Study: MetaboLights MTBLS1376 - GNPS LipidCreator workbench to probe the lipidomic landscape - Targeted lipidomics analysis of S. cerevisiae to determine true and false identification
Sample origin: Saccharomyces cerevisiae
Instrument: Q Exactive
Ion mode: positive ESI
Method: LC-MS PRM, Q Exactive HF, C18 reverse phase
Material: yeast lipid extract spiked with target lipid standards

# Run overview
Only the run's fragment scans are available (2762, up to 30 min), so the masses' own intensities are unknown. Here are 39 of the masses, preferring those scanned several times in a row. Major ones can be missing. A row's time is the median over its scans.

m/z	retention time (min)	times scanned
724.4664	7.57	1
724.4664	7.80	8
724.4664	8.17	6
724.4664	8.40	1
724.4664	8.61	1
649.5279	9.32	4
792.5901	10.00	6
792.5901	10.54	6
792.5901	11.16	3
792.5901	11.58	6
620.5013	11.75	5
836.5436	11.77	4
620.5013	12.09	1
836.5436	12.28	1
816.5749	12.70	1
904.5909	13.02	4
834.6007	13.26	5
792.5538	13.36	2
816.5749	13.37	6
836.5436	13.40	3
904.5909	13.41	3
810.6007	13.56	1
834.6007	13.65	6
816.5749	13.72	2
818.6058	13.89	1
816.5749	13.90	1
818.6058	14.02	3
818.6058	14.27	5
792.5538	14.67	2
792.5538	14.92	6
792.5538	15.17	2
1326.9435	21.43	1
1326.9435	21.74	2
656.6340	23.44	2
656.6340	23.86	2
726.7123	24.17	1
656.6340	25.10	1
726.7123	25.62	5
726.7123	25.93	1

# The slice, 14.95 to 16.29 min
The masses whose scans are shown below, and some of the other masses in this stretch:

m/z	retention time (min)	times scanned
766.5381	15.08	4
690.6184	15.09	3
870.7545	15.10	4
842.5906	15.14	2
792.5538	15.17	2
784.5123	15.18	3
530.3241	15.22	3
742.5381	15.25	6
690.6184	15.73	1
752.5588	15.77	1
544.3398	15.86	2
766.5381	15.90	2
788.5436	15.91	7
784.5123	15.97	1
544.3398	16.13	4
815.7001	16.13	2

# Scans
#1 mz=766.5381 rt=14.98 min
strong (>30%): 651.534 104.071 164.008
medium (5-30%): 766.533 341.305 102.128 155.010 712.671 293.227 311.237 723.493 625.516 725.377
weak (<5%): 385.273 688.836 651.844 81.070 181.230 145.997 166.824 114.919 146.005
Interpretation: Best ion formula, uncertain: C43H77NO8P+. Confidence 0.79.
Assigned peaks:
766.533: C43H77NO8P+ (precursor)
651.534: C39H74NO4P+•
385.273: C18H42O6P+
341.305: C21H41O3+
311.237: C22H31O+
293.227: C22H29+
155.010: C3H8O5P+
104.071: C4H10NO2+
102.128: C6H16N+
81.070: C6H9+

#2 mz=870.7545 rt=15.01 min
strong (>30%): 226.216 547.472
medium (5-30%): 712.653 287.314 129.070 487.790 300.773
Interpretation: Best ion formula, uncertain: C55H100NO6+. Confidence 0.90. Likely class: Glycerolipids.
Assigned peaks:
547.472: C35H63O4+
226.216: C14H28NO+
129.070: C10H9+

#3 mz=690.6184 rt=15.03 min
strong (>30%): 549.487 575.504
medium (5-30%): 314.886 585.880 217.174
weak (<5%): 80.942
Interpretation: Reads as inorganic or metal-containing ion. A better scan would help confirm this. Confidence 0.78.

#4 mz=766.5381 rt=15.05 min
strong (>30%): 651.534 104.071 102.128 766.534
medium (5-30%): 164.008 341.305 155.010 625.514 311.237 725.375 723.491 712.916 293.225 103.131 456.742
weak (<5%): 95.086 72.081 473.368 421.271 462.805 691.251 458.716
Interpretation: Best ion formula, uncertain: C43H77NO8P+.

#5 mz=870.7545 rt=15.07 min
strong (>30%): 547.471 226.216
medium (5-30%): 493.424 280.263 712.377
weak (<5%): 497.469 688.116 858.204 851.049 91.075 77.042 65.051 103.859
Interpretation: Best ion formula, uncertain: C55H100NO6+. Confidence 0.89.
Assigned peaks:
547.471: C35H63O4+
493.424: C31H57O4+
280.263: C18H34NO+
226.216: C14H28NO+

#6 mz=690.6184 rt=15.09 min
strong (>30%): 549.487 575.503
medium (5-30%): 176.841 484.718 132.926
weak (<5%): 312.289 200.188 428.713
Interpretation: Reads as inorganic or metal-containing ion. A better scan would help confirm this. Confidence 0.78.

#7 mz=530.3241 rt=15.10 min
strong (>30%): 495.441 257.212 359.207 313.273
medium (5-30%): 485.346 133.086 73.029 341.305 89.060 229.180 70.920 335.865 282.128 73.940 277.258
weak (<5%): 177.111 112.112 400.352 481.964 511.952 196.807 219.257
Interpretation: Low-mass fragments fit 133.086 C6H13O3+, 89.060 C4H9O2+, 73.029 C3H5O2+.

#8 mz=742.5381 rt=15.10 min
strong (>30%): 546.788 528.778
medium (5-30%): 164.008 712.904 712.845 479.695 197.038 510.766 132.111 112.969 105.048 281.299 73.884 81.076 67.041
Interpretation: Best ion formula, uncertain: C41H77NO8P+. This spectrum alone may not be enough to confirm it. Much of the strong signal is not assigned to this ion.

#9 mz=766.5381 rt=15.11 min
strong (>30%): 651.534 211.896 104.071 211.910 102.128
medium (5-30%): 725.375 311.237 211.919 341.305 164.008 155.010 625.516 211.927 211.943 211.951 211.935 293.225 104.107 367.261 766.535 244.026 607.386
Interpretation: Best ion formula, uncertain: C43H77NO8P+. Confidence 0.81. Likely class: Glycerophospholipids.
Assigned peaks:
766.535: C43H77NO8P+ (precursor)
651.534: C39H74NO4P+•
367.261: C18H40O5P+
341.305: C21H41O3+
311.237: C22H31O+
155.010: C3H8O5P+

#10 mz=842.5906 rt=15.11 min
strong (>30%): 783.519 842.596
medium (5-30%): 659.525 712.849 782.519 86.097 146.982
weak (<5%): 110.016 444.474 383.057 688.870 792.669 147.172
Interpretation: Mass differences fit C3H9N to 783.519. Low-mass fragments fit 86.097 C5H12N+.

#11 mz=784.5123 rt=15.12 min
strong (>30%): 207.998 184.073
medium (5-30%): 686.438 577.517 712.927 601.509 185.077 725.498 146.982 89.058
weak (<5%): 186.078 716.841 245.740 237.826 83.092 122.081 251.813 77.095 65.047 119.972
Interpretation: Likely the lipid PS 36:4 (C42H74NO10P, [M+H]+). Confidence 0.78.
Assigned peaks:
686.438: C36H65NO9P+
184.073: C5H15NO4P+

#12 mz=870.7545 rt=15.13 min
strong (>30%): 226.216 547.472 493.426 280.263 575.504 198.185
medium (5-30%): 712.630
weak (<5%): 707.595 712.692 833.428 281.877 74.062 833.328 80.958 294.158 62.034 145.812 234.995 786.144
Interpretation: Best ion formula, uncertain: C55H100NO6+. Confidence 0.89. Likely class: Glycerolipids.
Assigned peaks:
575.504: C37H67O4+
547.472: C35H63O4+
493.426: C31H57O4+
280.263: C18H34NO+
226.216: C14H28NO+
198.185: C12H24NO+

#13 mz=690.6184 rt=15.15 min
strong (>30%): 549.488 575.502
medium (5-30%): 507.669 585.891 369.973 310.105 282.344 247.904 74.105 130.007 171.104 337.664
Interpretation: Reads as inorganic or metal-containing ion. A better scan would help confirm this. Confidence 0.78.

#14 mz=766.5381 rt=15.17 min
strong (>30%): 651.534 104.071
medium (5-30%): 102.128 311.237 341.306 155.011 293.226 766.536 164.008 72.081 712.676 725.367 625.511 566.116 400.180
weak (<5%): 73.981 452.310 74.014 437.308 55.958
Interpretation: Best ion formula, uncertain: C43H77NO8P+. Confidence 0.79.
Assigned peaks:
766.536: C43H77NO8P+ (precursor)
341.306: C21H41O3+
311.237: C22H31O+
293.226: C22H29+
155.011: C3H8O5P+
104.071: C4H10NO2+
102.128: C6H16N+
72.081: C4H10N+

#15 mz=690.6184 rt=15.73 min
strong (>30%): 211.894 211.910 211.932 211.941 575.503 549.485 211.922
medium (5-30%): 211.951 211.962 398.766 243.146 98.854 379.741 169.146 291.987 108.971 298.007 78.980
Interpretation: Reads as inorganic or metal-containing ion. A better scan would help confirm this. Confidence 0.78.

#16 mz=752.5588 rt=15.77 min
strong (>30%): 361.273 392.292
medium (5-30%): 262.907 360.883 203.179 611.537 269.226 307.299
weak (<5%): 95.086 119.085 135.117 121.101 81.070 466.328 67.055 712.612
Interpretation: [M+H]+ of PE O-38:5, C43H78NO7P. Confidence 0.94.
Assigned peaks:
392.292: C20H43NO4P+
361.273: C23H37O3+
307.299: C21H39O+
269.226: C20H29+
203.179: C15H23+

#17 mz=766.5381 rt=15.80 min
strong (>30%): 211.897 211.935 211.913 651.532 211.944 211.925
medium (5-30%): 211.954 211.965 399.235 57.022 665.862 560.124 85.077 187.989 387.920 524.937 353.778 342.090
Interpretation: Best ion formula, uncertain: C43H77NO8P+. Much of the strong signal is not assigned to this ion.

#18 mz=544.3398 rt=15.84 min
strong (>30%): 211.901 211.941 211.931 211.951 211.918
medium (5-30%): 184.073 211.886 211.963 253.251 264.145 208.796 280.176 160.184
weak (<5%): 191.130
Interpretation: Best ion formula, uncertain: C28H51NO7P+. A better scan would help confirm this. Much of the strong signal is not assigned to this ion.

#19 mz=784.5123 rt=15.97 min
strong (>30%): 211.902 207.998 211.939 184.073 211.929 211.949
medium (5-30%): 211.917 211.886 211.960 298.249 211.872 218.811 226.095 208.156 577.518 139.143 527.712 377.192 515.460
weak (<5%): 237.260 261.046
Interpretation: Best ion formula, uncertain: C42H75NO10P+. Much of the strong signal is not assigned to this ion.

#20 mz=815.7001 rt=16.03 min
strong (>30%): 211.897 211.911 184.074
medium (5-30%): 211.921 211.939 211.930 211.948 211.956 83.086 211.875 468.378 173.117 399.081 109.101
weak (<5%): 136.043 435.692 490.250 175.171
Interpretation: Composition C47H96N2O6P+; not identified further. Much of the strong signal is not assigned to this ion.

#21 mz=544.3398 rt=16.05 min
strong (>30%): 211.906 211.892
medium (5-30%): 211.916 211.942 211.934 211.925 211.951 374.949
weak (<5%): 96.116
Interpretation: Best ion formula, uncertain: C28H51NO7P+. A better scan would help confirm this. Much of the strong signal is not assigned to this ion.

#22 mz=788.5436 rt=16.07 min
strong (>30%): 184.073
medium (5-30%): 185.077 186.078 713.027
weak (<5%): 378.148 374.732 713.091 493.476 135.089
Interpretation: Likely the lipid PS 36:2 (C42H78NO10P, [M+H]+). Confidence 0.88.
Assigned peaks:
184.073: C5H15NO4P+

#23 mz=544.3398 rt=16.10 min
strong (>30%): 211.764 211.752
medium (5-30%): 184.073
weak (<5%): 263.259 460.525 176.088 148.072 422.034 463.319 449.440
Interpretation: Best ion formula, uncertain: C28H51NO7P+. A better scan would help confirm this. Much of the strong signal is not assigned to this ion.

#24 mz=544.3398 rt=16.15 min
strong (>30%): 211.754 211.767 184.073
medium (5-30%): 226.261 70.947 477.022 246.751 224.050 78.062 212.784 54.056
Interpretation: Best ion formula, uncertain: C28H51NO7P+. Much of the strong signal is not assigned to this ion.

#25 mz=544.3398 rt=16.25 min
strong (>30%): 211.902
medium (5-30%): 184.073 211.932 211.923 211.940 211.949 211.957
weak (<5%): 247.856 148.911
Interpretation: Best ion formula, uncertain: C28H51NO7P+. Much of the strong signal is not assigned to this ion.

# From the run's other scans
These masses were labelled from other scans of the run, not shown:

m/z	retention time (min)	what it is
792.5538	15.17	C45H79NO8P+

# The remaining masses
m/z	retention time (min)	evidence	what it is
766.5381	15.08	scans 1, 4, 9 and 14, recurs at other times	tentatively C43H77NO8P+ (perhaps background, or a peak's tail)
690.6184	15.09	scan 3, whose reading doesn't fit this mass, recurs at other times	unlabelled (perhaps background, or a peak's tail)
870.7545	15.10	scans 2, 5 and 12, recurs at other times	tentatively C55H100NO6+ (perhaps background, or a peak's tail)
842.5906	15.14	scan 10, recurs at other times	unlabelled (perhaps background, or a peak's tail)
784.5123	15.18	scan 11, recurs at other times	likely PS 36:4, C42H74NO10P [M+H]+ (perhaps background, or a peak's tail)
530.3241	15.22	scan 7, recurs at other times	unlabelled (perhaps background, or a peak's tail)
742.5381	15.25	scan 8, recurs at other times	tentatively C41H77NO8P+ (the spectrum may be mixed) (perhaps background, or a peak's tail)
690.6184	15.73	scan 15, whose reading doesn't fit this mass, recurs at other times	unlabelled (perhaps background, or a peak's tail)
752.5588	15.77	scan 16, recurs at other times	PE O-38:5, C43H78NO7P [M+H]+ (perhaps background, or a peak's tail)
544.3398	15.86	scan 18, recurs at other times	tentatively C28H51NO7P+ (the spectrum may be mixed) (perhaps background, or a peak's tail)
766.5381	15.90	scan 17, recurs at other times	tentatively C43H77NO8P+ (the spectrum may be mixed) (perhaps background, or a peak's tail)
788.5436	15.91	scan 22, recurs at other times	likely PS 36:2, C42H78NO10P [M+H]+ (perhaps background, or a peak's tail)
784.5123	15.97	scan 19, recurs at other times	tentatively C42H75NO10P+ (the spectrum may be mixed) (perhaps background, or a peak's tail)
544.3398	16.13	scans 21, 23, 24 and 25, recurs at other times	tentatively C28H51NO7P+ (the spectrum may be mixed) (perhaps background, or a peak's tail)
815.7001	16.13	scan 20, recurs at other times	probably C47H96N2O6P+ (the spectrum may be mixed) (perhaps background, or a peak's tail)